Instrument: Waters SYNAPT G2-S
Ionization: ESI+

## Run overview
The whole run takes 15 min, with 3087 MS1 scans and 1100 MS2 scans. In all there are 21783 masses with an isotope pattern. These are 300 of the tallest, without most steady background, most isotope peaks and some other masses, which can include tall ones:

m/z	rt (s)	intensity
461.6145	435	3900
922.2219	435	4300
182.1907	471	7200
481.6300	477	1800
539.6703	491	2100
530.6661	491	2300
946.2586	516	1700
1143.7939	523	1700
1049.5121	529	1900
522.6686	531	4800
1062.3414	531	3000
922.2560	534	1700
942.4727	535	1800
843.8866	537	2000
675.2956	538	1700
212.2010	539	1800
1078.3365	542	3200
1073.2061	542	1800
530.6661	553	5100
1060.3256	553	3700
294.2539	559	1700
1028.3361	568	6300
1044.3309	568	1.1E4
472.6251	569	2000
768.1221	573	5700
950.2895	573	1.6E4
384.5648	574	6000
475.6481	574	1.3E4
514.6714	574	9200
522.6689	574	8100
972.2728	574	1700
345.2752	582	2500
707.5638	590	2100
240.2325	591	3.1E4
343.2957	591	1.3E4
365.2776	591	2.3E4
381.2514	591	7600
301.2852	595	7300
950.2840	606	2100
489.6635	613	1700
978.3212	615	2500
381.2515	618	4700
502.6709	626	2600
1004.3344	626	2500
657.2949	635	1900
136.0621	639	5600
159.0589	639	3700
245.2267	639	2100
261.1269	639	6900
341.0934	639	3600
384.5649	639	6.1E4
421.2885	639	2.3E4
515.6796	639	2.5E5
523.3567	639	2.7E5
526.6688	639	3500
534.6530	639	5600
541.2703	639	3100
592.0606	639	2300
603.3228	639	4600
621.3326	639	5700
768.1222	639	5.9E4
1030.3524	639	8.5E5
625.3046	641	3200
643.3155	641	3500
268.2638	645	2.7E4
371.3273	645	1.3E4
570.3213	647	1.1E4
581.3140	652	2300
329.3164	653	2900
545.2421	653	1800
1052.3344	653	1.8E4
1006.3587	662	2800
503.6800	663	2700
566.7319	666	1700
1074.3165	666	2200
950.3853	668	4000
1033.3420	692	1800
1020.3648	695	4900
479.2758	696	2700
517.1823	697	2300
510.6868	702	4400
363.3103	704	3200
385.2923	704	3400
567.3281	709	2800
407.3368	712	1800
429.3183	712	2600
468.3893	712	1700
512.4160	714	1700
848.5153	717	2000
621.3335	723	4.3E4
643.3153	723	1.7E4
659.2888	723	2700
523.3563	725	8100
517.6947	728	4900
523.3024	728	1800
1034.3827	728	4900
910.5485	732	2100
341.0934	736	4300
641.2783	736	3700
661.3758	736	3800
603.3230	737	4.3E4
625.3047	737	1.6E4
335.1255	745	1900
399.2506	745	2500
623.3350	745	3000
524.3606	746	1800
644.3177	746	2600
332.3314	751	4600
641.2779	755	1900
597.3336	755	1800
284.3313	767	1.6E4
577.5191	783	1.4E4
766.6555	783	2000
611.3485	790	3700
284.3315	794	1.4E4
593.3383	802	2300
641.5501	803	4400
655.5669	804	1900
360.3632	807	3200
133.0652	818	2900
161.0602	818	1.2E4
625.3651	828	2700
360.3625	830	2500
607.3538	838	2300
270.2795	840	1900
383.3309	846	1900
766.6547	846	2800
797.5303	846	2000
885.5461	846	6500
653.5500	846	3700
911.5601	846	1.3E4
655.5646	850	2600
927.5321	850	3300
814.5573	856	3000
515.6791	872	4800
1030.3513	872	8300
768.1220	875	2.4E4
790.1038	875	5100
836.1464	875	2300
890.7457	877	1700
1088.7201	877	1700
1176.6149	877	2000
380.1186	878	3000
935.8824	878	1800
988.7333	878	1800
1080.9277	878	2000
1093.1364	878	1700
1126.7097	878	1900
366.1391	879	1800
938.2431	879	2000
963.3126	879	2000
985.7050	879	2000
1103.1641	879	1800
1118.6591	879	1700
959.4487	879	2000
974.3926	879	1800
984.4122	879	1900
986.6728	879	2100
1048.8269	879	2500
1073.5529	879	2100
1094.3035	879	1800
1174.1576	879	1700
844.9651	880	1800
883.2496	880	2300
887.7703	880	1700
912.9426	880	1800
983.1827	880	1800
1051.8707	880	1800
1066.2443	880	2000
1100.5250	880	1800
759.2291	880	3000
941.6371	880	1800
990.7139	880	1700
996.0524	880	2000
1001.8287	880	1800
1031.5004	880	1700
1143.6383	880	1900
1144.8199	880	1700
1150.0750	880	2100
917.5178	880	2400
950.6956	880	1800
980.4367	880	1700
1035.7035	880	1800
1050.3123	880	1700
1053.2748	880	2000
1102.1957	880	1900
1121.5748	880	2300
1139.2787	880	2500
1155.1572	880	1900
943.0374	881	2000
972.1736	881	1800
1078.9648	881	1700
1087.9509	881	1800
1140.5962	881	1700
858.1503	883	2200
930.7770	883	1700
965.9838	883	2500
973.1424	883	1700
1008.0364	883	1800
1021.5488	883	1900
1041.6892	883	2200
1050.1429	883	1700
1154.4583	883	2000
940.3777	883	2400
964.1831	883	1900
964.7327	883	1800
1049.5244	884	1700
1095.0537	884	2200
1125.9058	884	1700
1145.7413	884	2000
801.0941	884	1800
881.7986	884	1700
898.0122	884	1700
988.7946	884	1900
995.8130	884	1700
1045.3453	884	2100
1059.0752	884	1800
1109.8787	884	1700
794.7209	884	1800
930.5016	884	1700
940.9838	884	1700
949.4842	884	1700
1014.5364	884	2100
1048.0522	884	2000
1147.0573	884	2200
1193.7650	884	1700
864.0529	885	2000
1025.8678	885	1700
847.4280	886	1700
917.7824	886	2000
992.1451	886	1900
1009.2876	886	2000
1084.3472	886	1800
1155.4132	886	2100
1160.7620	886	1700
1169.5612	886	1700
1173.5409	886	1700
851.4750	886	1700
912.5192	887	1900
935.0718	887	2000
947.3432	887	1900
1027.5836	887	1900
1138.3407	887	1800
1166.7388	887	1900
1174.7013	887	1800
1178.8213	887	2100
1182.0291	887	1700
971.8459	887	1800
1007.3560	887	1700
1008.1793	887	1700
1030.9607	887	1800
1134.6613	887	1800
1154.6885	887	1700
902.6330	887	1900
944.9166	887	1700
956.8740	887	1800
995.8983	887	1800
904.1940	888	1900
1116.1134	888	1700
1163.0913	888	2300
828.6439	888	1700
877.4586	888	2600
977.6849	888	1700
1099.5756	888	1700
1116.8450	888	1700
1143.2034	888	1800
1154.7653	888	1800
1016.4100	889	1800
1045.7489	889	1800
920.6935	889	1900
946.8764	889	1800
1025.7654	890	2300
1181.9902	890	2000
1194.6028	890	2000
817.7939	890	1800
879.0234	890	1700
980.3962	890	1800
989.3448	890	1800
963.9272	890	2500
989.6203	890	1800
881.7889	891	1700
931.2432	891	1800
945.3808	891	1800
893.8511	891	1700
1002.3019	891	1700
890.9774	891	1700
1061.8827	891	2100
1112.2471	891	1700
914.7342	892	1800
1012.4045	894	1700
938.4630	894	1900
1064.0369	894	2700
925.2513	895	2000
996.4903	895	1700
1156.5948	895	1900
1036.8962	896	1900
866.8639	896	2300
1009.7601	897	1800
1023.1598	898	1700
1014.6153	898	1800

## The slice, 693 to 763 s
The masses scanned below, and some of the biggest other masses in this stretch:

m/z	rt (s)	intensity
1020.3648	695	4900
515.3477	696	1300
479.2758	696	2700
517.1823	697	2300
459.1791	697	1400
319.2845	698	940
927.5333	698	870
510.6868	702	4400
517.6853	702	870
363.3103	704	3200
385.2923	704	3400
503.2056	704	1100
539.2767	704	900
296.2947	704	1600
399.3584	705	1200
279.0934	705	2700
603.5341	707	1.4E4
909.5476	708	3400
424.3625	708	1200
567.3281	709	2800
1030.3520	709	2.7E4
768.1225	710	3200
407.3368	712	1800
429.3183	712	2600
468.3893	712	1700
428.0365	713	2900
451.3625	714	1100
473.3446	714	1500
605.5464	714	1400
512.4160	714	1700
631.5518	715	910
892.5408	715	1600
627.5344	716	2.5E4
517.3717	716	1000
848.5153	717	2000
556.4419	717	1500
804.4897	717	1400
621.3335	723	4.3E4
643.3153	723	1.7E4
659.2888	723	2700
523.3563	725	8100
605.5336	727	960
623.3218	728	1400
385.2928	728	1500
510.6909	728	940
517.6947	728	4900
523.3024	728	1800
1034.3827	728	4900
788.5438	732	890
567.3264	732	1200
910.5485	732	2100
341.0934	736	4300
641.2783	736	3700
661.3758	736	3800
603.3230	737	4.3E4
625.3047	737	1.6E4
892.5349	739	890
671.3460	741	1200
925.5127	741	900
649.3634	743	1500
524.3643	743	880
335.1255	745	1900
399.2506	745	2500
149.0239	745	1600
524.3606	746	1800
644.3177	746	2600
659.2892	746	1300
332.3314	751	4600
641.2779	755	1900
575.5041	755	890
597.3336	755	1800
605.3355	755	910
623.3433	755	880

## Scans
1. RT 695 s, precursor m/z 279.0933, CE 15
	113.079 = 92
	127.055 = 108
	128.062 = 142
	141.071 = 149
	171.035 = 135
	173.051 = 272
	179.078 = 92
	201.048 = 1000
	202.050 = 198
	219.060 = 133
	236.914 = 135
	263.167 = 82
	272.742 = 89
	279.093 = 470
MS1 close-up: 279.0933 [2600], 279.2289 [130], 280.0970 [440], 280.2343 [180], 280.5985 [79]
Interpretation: C18H15OP, seen as [M+H]+; assigned to Triphenylphosphine oxide, O=P(c1ccccc1)(c1ccccc1)c1ccccc1.
Fragment ions: 201.048: C12H10OP+ (piece *P(=O)(c1ccccc1)c1ccccc1); 279.093: C18H16OP+ precursor
Chance of each structure for C18H15OP [M+H]+: Triphenylphosphine oxide, O=P(c1ccccc1)(c1ccccc1)c1ccccc1 98%; not listed 2%

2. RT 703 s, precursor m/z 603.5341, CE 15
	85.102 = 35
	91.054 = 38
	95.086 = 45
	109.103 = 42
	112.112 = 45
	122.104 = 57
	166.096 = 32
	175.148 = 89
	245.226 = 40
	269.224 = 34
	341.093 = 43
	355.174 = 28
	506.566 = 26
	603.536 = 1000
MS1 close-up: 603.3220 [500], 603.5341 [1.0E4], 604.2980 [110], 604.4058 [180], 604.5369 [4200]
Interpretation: Not annotated.

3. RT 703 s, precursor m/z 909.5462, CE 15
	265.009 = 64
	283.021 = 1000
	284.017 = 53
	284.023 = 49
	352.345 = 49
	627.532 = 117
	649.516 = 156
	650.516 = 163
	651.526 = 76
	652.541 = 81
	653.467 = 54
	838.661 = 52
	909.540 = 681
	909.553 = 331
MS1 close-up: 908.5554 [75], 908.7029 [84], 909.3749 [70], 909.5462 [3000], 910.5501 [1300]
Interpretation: Ion C47H83NaO13P+, likely [M+Na]+ of C47H83O13P; structure open. Class: Glycerophospholipids.

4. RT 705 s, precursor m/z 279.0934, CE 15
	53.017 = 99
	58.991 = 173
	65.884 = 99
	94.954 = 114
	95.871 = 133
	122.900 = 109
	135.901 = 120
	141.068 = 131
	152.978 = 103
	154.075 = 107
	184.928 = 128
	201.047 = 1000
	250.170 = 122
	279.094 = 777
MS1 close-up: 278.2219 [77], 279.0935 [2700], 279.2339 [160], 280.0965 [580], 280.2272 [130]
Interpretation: Tentatively Triphenylphosphine oxide, O=P(c1ccccc1)(c1ccccc1)c1ccccc1 (C18H15OP, [M+H]+).

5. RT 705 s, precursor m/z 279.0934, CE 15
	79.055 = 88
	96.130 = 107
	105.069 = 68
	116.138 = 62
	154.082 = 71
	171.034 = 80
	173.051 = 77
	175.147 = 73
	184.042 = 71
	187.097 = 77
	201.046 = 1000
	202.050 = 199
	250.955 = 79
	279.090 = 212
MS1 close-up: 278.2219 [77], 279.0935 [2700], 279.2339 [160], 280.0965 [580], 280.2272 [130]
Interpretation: Tentatively Triphenylphosphine oxide, O=P(c1ccccc1)(c1ccccc1)c1ccccc1 (C18H15OP, [M+H]+). Class: Benzene and substituted derivatives.
Fragment ions: 201.046: C12H10OP+ loss of C6H6; 279.090: C18H16OP+ precursor
Chance of each structure for C18H15OP [M+H]+: Triphenylphosphine oxide, O=P(c1ccccc1)(c1ccccc1)c1ccccc1 62%; not listed 38%

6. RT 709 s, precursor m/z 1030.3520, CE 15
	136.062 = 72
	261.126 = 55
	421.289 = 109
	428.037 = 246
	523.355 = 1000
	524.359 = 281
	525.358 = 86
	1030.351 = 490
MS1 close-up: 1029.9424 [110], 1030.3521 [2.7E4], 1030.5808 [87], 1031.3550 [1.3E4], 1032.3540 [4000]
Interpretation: Composition C39H67N7O17P3S+; not identified further. Much of the strong signal is not assigned to this ion.

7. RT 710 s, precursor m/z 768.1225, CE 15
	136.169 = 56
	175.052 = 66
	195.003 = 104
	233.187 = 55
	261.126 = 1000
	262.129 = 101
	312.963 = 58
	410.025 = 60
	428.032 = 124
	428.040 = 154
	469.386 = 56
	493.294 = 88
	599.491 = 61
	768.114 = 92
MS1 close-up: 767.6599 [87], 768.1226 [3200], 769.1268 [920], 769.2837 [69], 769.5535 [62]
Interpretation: [M+H]+ of C21H36N7O16P3S, probably Coenzyme a, CC(C)(COP(=O)(O)OP(=O)(O)OCC1OC(n2cnc3c(N)ncnc32)C(O)C1OP(=O)(O)O)C(O)C(=O)NCCC(=O)NCCS.
Chance of each structure for C21H36N7O16P3S [M+H]+: Coenzyme a, CC(C)(COP(=O)(O)OP(=O)(O)OCC1OC(n2cnc3c(N)ncnc32)C(O)C1OP(=O)(O)O)C(O)C(=O)NCCC(=O)NCCS 79%; CC(C)(COP(=O)(O)OP(=O)(O)OCC1OC(n2cnc3c(N)ncnc32)C(OP(=O)(O)O)C1O)C(O)C(=O)NCCC(=O)NCCS 10%; CC(C)(CC(O)C(=O)NCCC(=O)NCCS)OP(=O)(O)OP(=O)(O)OCC1OC(n2cnc3c(N)ncnc32)C(O)C1OP(=O)(O)O 6%; CC(C)(COP(=O)(OCC1OC(n2cnc3c(N)ncnc32)C(O)C1OP(=O)(O)O)OP(=O)(O)O)C(O)C(=O)NCCC(=O)NCCS 3%; not listed 2%

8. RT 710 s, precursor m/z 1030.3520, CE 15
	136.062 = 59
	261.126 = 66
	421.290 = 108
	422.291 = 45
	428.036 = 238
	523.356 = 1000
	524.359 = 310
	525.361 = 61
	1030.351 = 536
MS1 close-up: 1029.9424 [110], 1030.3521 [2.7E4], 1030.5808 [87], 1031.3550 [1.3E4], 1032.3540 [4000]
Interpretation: Composition C39H67N7O17P3S+; not identified further. Much of the strong signal is not assigned to this ion.

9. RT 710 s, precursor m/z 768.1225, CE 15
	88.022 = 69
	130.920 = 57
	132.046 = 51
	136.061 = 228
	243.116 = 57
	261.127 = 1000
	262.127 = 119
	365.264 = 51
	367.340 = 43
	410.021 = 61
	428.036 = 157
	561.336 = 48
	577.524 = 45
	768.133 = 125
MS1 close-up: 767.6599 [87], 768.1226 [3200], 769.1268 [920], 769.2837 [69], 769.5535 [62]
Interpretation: Coenzyme a, CC(C)(COP(=O)(O)OP(=O)(O)OCC1OC(n2cnc3c(N)ncnc32)C(O)C1OP(=O)(O)O)C(O)C(=O)NCCC(=O)NCCS or a close isomer (C21H36N7O16P3S, [M+H]+). Class: Purine nucleotides.
Fragment ions: 88.022: C3H6NS+
Chance of each structure for C21H36N7O16P3S [M+H]+: Coenzyme a, CC(C)(COP(=O)(O)OP(=O)(O)OCC1OC(n2cnc3c(N)ncnc32)C(O)C1OP(=O)(O)O)C(O)C(=O)NCCC(=O)NCCS 48%; not listed 52%

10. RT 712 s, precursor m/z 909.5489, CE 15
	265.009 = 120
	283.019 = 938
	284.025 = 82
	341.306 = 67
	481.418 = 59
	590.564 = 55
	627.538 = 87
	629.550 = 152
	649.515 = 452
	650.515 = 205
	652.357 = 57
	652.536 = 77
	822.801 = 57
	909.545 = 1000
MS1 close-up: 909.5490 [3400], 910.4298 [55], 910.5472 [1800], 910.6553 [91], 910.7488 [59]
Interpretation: Tentatively the lipid PI 38:4 (C47H83O13P, [M+Na]+).
Fragment ions: 341.306: C21H41O3+; 909.545: C47H83NaO13P+ precursor

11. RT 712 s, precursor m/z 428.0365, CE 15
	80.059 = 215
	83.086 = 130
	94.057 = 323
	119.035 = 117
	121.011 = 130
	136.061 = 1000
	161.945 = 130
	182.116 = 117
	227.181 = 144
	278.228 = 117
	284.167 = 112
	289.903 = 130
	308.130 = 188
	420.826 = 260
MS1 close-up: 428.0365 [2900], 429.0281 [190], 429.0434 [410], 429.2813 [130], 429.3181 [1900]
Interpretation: Tentative composition C10H16N5O10P2+.

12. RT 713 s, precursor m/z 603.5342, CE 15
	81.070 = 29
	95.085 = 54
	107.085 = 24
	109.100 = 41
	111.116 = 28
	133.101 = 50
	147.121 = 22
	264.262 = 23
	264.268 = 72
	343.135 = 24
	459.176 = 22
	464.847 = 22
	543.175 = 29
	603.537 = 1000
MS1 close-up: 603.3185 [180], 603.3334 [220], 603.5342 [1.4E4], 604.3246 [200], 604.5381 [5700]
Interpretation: Tentative composition C39H71O4+. The call may need more than this one scan.

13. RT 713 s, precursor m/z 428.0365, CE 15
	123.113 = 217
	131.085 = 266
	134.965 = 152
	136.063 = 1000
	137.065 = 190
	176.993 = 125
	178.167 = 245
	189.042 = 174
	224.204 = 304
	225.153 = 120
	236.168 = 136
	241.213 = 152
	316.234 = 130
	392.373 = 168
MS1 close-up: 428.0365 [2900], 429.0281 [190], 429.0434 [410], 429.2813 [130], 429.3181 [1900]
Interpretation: Composition C10H16N5O10P2+; not identified further. This scan alone may not settle the call.

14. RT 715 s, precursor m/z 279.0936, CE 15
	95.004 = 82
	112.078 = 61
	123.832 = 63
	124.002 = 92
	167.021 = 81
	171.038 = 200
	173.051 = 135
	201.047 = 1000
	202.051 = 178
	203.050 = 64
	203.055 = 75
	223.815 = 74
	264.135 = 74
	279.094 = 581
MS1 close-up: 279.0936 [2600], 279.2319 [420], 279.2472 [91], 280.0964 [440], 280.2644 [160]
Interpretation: Tentatively Triphenylphosphine oxide, O=P(c1ccccc1)(c1ccccc1)c1ccccc1 (C18H15OP, [M+H]+). This scan alone may not settle the call.
Fragment ions: 201.047: C12H10OP+ loss of C6H6; 279.094: C18H16OP+ precursor
Chance of each structure for C18H15OP [M+H]+: Triphenylphosphine oxide, O=P(c1ccccc1)(c1ccccc1)c1ccccc1 58%; not listed 42%

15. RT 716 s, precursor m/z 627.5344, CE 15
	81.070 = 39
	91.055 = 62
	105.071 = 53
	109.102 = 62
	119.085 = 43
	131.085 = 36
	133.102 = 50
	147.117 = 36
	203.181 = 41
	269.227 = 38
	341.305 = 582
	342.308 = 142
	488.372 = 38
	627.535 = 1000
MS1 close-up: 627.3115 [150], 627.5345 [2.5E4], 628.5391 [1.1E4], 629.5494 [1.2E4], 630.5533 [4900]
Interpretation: Tentative composition C41H71O4+.
Fragment ions: 81.070: C6H9+; 91.055: C7H7+; 109.102: C8H13+; 119.085: C9H11+; 131.085: C10H11+; 133.102: C10H13+; 147.117: C11H15+; 203.181: C15H23+; 269.227: C20H29+; 341.305: C21H41O3+; 627.535: C41H71O4+ precursor

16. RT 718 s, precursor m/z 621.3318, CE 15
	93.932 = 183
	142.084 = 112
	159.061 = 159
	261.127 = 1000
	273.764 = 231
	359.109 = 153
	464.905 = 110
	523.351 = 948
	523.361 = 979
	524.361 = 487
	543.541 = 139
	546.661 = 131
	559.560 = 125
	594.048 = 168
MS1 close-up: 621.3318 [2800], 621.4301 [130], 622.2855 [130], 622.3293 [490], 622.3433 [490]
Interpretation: [M+H]+ of C29H53N2O8PS; a weak lead is CCCCCC=CCC=CCCCCCCCC(=O)SCCNC(=O)CCNC(=O)C(O)C(C)(C)COP(=O)(O)O or something close to it. Class: Carboxylic acids and derivatives. This scan alone may not settle the call.
Fragment ions: 142.084: C7H12NO2+; 359.109: C16H24O5PS+; 523.361: C29H52N2O4P+ loss of H2O4S

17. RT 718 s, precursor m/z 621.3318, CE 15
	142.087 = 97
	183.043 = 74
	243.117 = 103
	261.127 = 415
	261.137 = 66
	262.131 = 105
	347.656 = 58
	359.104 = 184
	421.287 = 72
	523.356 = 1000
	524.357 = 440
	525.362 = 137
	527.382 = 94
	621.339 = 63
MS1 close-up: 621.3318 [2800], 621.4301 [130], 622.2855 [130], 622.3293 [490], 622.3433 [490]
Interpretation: [M+H]+ of C29H53N2O8PS; a weak lead is CCCCCC=CCC=CCCCCCCCC(=O)SCCNC(=O)CCNC(=O)C(O)C(C)(C)COP(=O)(O)O or something close to it.
Fragment ions: 142.087: C7H12NO2+; 523.356: C29H51N2O4S+ loss of H3PO4
Chance of each structure for C29H53N2O8PS [M+H]+: CCCCCC=CCC=CCCCCCCCC(=O)SCCNC(=O)CCNC(=O)C(O)C(C)(C)COP(=O)(O)O 43%; not listed 57%

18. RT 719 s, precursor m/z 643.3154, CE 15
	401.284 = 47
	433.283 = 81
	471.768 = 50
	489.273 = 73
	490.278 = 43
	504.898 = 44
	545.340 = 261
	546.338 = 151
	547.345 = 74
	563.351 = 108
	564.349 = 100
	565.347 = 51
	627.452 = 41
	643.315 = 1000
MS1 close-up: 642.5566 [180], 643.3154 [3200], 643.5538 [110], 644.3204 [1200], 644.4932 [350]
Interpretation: Appears at about the same time as scan 16, and together they fit one molecule, C29H53N2O8PS, as [M+H]+ there and [M+Na]+ here. That would make the ion C29H53N2NaO8PS+.

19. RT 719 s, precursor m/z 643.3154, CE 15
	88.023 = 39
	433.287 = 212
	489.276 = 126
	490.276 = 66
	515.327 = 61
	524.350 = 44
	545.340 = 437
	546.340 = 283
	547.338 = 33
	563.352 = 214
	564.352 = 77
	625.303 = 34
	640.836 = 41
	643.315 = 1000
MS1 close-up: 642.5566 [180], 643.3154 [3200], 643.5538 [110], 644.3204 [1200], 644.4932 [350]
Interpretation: Appears at about the same time as scan 16, and the two masses fit one molecule, C29H53N2O8PS, as [M+H]+ there and [M+Na]+ here. [M+Na]+ of C29H53N2O8PS; a weak lead is CCCCCC=CCC=CCCCCCCCC(=O)SCCNC(=O)CCNC(=O)C(O)C(C)(C)COP(=O)(O)O or something close to it. Class: Carboxylic acids and derivatives. This ion alone may not settle the call.
Fragment ions: 545.340: C29H50N2NaO4S+ loss of H3PO4; 563.352: C29H53N2NaO5P+ loss of SO3; 625.303: C29H51N2NaO7PS+ loss of H2O; 643.315: C29H53N2NaO8PS+ precursor

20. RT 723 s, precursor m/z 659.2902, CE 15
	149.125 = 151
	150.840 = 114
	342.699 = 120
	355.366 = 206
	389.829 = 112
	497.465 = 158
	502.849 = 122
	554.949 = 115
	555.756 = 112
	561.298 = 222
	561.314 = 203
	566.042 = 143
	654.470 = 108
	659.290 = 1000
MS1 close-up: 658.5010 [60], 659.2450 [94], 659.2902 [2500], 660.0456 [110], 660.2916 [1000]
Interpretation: Elutes with scan 16, and together they fit one molecule, C29H53N2O8PS, as [M+H]+ there and [M+K]+ here. So this ion is probably C29H53KN2O8PS+.

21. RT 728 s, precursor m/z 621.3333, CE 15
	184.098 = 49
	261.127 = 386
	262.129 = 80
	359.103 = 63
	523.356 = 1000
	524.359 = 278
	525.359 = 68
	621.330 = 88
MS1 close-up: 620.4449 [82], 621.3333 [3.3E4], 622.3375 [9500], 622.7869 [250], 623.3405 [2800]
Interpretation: [M+H]+ of C29H53N2O8PS; a weak lead is CCCCCC=CCC=CCCCCCCCC(=O)SCCNC(=O)CCNC(=O)C(O)C(C)(C)COP(=O)(O)O or something close to it. Class: Carboxylic acids and derivatives.
Fragment ions: 184.098: C9H14NO3+; 523.356: C29H51N2O4S+ loss of H3PO4; 621.330: C29H54N2O8PS+ precursor
Chance of each structure for C29H53N2O8PS [M+H]+: CCCCCC=CCC=CCCCCCCCC(=O)SCCNC(=O)CCNC(=O)C(O)C(C)(C)COP(=O)(O)O 45%; not listed 55%

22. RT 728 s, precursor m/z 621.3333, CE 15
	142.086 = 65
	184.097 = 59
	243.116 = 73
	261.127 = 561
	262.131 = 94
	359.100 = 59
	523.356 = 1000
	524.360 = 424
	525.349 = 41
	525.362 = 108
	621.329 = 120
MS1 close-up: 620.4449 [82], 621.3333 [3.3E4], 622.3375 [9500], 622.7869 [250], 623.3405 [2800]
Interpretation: [M+H]+ of C29H53N2O8PS; a weak lead is CCCCCC=CCC=CCCCCCCCC(=O)SCCNC(=O)CCNC(=O)C(O)C(C)(C)COP(=O)(O)O or something close to it. Class: Carboxylic acids and derivatives.
Fragment ions: 142.086: C7H12NO2+; 184.097: C9H14NO3+; 523.356: C29H51N2O4S+ loss of H3PO4; 621.329: C29H54N2O8PS+ precursor
Chance of each structure for C29H53N2O8PS [M+H]+: CCCCCC=CCC=CCCCCCCCC(=O)SCCNC(=O)CCNC(=O)C(O)C(C)(C)COP(=O)(O)O 45%; not listed 55%

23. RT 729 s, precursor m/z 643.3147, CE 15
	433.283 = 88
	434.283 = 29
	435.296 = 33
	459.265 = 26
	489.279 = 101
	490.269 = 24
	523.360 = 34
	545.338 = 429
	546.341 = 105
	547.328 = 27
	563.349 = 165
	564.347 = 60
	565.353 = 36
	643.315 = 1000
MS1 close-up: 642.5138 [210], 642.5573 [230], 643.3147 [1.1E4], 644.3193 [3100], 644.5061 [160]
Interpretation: Appears at about the same time as scan 16, and together they fit one molecule, C29H53N2O8PS, as [M+H]+ there and [M+Na]+ here. [M+Na]+ of C29H53N2O8PS; a weak lead is CCCCCC=CCC=CCCCCCCCC(=O)SCCNC(=O)CCNC(=O)C(O)C(C)(C)COP(=O)(O)O or something close to it. Class: Carboxylic acids and derivatives. This ion alone may not settle the call.
Fragment ions: 545.338: C29H50N2NaO4S+ loss of H3PO4; 563.349: C29H52N2NaO5S+ loss of HPO3; 643.315: C29H53N2NaO8PS+ precursor

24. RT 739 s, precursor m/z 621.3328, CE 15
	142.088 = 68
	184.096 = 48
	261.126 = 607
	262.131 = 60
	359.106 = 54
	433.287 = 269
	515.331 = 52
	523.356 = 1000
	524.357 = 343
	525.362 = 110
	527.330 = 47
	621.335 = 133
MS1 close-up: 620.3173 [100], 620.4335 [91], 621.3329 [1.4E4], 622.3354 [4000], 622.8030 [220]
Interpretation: [M+H]+ of C29H53N2O8PS; a weak lead is CCCCCC=CCC=CCCCCCCCC(=O)SCCNC(=O)CCNC(=O)C(O)C(C)(C)COP(=O)(O)O or something close to it. Class: Carboxylic acids and derivatives.
Fragment ions: 184.096: C9H14NO3+; 523.356: C29H51N2O4S+ loss of H3PO4; 621.335: C29H54N2O8PS+ precursor
Chance of each structure for C29H53N2O8PS [M+H]+: CCCCCC=CCC=CCCCCCCCC(=O)SCCNC(=O)CCNC(=O)C(O)C(C)(C)COP(=O)(O)O 44%; not listed 56%

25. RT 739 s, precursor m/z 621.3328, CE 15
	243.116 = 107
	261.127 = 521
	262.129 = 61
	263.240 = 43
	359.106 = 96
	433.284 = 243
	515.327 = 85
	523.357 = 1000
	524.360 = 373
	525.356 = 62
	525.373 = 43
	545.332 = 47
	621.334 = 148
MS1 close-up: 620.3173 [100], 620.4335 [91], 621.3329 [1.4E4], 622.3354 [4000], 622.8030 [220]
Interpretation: [M+H]+ of C29H53N2O8PS; a weak lead is CCCCCC=CCC=CCCCCCCCC(=O)SCCNC(=O)CCNC(=O)C(O)C(C)(C)COP(=O)(O)O or something close to it. Class: Carboxylic acids and derivatives.
Fragment ions: 523.357: C29H51N2O4S+ loss of H3PO4; 525.373: C29H53N2O4S+ loss of HO4P; 621.334: C29H54N2O8PS+ precursor
Chance of each structure for C29H53N2O8PS [M+H]+: CCCCCC=CCC=CCCCCCCCC(=O)SCCNC(=O)CCNC(=O)C(O)C(C)(C)COP(=O)(O)O 44%; not listed 56%

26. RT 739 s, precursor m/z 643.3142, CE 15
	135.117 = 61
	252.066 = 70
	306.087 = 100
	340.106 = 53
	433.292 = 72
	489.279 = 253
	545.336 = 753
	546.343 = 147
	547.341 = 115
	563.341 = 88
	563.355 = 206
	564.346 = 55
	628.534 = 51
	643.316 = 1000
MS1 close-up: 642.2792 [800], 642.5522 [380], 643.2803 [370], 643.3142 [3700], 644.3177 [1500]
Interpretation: This mass peaks at the same time as that of scan 16, and together they fit one molecule, C29H53N2O8PS, as [M+H]+ there and [M+Na]+ here. [M+Na]+ of C29H53N2O8PS; a weak lead is CCCCCC=CCC=CCCCCCCCC(=O)SCCNC(=O)CCNC(=O)C(O)C(C)(C)COP(=O)(O)O or something close to it. Class: Carboxylic acids and derivatives. This ion alone may not settle the call.
Fragment ions: 135.117: C10H15+; 545.336: C29H50N2NaO4S+ loss of H3PO4; 563.355: C29H53N2NaO5P+ loss of SO3; 643.316: C29H53N2NaO8PS+ precursor

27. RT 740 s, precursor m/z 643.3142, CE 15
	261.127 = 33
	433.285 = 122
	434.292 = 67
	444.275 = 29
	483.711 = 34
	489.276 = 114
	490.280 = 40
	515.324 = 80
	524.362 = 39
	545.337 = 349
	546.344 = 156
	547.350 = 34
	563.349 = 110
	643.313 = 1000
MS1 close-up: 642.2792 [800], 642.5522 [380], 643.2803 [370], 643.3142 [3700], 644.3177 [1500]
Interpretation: This mass peaks at the same time as that of scan 16, and together they fit one molecule, C29H53N2O8PS, as [M+H]+ there and [M+Na]+ here. [M+Na]+ of C29H53N2O8PS; a weak lead is CCCCCC=CCC=CCCCCCCCC(=O)SCCNC(=O)CCNC(=O)C(O)C(C)(C)COP(=O)(O)O or something close to it. This ion alone may not settle the call.
Fragment ions: 545.337: C29H50N2NaO4S+ loss of H3PO4; 563.349: C29H52N2NaO5S+ loss of HPO3; 643.313: C29H53N2NaO8PS+ precursor

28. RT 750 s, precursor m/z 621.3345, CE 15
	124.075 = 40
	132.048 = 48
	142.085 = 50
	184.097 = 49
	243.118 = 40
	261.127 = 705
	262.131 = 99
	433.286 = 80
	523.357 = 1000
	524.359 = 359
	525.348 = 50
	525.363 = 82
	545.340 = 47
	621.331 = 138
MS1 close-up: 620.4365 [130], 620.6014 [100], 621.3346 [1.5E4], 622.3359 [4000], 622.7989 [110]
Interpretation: [M+H]+ of C29H53N2O8PS; a weak lead is CCCCCC=CCC=CCCCCCCCC(=O)SCCNC(=O)CCNC(=O)C(O)C(C)(C)COP(=O)(O)O or something close to it.
Fragment ions: 124.075: C7H10NO+; 132.048: C5H10NOS+; 142.085: C7H12NO2+; 184.097: C9H14NO3+; 523.357: C29H51N2O4S+ loss of H3PO4; 621.331: C29H54N2O8PS+ precursor
Chance of each structure for C29H53N2O8PS [M+H]+: CCCCCC=CCC=CCCCCCCCC(=O)SCCNC(=O)CCNC(=O)C(O)C(C)(C)COP(=O)(O)O 44%; not listed 56%

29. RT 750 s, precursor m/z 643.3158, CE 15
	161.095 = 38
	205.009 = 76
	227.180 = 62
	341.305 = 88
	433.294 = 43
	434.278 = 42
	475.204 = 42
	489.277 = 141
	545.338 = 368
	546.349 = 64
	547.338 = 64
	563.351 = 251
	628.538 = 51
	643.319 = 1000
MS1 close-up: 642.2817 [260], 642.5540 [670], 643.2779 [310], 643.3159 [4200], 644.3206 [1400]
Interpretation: This mass peaks at the same time as that of scan 16, and the two masses fit one molecule, C29H53N2O8PS, as [M+H]+ there and [M+Na]+ here. [M+Na]+ of C29H53N2O8PS; a weak lead is CCCCCC=CCC=CCCCCCCCC(=O)SCCNC(=O)CCNC(=O)C(O)C(C)(C)COP(=O)(O)O or something close to it. Class: Carboxylic acids and derivatives. This ion alone may not settle the call.
Fragment ions: 161.095: C11H13O+; 545.338: C29H50N2NaO4S+ loss of H3PO4; 563.351: C29H52N2NaO5S+ loss of HPO3; 643.319: C29H53N2NaO8PS+ precursor

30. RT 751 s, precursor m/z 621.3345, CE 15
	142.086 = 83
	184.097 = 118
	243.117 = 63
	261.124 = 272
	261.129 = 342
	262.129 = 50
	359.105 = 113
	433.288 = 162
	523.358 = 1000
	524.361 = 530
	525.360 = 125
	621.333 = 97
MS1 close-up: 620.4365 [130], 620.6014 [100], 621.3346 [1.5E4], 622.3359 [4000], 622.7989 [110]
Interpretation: [M+H]+ of C29H53N2O8PS; a weak lead is CCCCCC=CCC=CCCCCCCCC(=O)SCCNC(=O)CCNC(=O)C(O)C(C)(C)COP(=O)(O)O or something close to it. Class: Carboxylic acids and derivatives.
Fragment ions: 142.086: C7H12NO2+; 184.097: C9H14NO3+; 523.358: C29H51N2O4S+ loss of H3PO4; 621.333: C29H54N2O8PS+ precursor
Chance of each structure for C29H53N2O8PS [M+H]+: CCCCCC=CCC=CCCCCCCCC(=O)SCCNC(=O)CCNC(=O)C(O)C(C)(C)COP(=O)(O)O 44%; not listed 56%

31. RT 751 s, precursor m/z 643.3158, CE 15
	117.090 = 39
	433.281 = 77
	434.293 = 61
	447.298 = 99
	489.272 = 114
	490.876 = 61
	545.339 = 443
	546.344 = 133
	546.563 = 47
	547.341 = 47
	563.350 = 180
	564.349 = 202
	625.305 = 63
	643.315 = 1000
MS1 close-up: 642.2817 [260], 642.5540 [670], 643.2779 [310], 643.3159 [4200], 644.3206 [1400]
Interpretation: This mass peaks at the same time as that of scan 16, and the two masses fit one molecule, C29H53N2O8PS, as [M+H]+ there and [M+Na]+ here. [M+Na]+ of C29H53N2O8PS; a weak lead is CCCCCC=CCC=CCCCCCCCC(=O)SCCNC(=O)CCNC(=O)C(O)C(C)(C)COP(=O)(O)O or something close to it. This ion alone may not settle the call.
Fragment ions: 117.090: C6H13O2+; 545.339: C29H50N2NaO4S+ loss of H3PO4; 563.350: C29H52N2NaO5S+ loss of HPO3; 625.305: C29H51N2NaO7PS+ loss of H2O; 643.315: C29H53N2NaO8PS+ precursor

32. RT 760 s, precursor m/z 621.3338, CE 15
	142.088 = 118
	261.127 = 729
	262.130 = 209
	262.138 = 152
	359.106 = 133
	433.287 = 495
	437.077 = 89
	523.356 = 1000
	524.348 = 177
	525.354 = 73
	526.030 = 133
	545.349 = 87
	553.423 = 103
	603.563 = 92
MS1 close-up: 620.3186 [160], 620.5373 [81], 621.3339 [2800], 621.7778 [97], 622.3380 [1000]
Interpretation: Tentative composition C29H54N2O8PS+.
Fragment ions: 523.356: C29H51N2O4S+ loss of H3PO4; 524.348: C29H51NO5P+ loss of H3NO3S
Chance of each structure for C29H53N2O8PS [M+H]+: CCCCCC=CCC=CCCCCCCCC(=O)SCCNC(=O)CCNC(=O)C(O)C(C)(C)COP(=O)(O)O 20%; not listed 80%

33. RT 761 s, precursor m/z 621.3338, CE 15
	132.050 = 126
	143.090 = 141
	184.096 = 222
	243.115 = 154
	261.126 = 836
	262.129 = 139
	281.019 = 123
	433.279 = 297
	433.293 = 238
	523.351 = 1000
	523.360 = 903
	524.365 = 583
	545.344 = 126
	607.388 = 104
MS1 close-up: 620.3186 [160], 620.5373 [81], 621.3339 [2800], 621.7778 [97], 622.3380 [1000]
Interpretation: [M+H]+ of C29H53N2O8PS; a weak lead is CCCCCC=CCC=CCCCCCCCC(=O)SCCNC(=O)CCNC(=O)C(O)C(C)(C)COP(=O)(O)O or something close to it. Class: Carboxylic acids and derivatives. This scan alone may not settle the call.
Fragment ions: 143.090: C8H15S+; 184.096: C9H14NO3+; 523.351: C29H51N2O4S+ loss of H3PO4

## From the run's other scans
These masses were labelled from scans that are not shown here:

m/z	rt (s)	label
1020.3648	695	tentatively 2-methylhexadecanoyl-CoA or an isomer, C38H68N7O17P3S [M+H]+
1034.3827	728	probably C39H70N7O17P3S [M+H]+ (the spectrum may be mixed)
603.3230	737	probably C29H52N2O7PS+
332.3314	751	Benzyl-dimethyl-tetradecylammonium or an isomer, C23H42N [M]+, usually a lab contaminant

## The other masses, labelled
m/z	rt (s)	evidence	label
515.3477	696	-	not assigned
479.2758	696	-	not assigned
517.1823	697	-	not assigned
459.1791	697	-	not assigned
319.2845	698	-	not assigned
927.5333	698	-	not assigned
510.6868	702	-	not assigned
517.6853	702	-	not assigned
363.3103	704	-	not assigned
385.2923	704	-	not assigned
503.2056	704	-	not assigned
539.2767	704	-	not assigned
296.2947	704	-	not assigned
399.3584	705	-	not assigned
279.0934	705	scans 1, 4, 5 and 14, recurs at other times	Triphenylphosphine oxide, C18H15OP [M+H]+, usually a lab contaminant (perhaps background, or a peak's tail)
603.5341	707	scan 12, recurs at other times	tentatively C39H71O4+ (perhaps background, or a peak's tail)
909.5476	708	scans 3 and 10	tentatively PI 38:4, C47H83O13P [M+Na]+
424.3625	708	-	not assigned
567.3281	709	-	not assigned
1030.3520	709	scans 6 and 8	probably C39H67N7O17P3S+ (the spectrum may be mixed)
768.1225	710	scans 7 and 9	likely Coenzyme a, C21H36N7O16P3S [M+H]+
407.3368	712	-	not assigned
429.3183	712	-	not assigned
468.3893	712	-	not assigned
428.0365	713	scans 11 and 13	tentatively C10H16N5O10P2+
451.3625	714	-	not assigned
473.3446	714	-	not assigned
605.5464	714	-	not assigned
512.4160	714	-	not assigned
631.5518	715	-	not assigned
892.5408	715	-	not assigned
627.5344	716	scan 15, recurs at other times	tentatively C41H71O4+ (perhaps background, or a peak's tail)
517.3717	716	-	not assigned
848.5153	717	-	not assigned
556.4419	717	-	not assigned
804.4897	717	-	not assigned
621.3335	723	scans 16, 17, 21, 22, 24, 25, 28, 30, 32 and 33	tentatively CCCCCC=CCC=CCCCCCCCC(=O)SCCNC(=O)CCNC(=O)C(O)C(C)(C)COP(=O)(O)O or an isomer, C29H53N2O8PS [M+H]+
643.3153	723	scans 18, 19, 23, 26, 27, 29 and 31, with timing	probably [M+Na]+ of the molecule that gives 621.3335 (C29H53N2O8PS)
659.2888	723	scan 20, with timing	probably [M+K]+ of the molecule that gives 621.3335 (C29H53N2O8PS)
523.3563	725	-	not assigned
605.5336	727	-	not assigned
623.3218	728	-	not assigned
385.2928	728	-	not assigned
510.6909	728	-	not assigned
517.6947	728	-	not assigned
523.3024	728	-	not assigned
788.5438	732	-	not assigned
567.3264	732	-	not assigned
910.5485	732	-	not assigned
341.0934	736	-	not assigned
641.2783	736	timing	probably [M+K]+ of the molecule that gives 603.3230 (C29H51N2O7PS)
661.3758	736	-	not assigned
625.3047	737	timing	probably [M+Na]+ of the molecule that gives 603.3230 (C29H51N2O7PS)
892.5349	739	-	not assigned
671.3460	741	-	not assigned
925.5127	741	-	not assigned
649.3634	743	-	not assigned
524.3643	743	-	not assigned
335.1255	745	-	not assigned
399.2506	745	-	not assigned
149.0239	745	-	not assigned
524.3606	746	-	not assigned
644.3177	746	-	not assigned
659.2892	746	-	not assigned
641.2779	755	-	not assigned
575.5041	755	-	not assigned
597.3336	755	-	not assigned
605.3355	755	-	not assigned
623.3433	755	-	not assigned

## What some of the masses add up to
- At 723 s, 3 masses probably come from one molecule, tentatively CCCCCC=CCC=CCCCCCCCC(=O)SCCNC(=O)CCNC(=O)C(O)C(C)(C)COP(=O)(O)O or an isomer (C29H53N2O8PS): 621.3335 [M+H]+, 643.3153 [M+Na]+ and 659.2888 [M+K]+.
- At 737 s, 3 masses probably come from one molecule, C29H51N2O7PS: 603.3230 [M+H]+, 625.3047 [M+Na]+ and 641.2783 [M+K]+.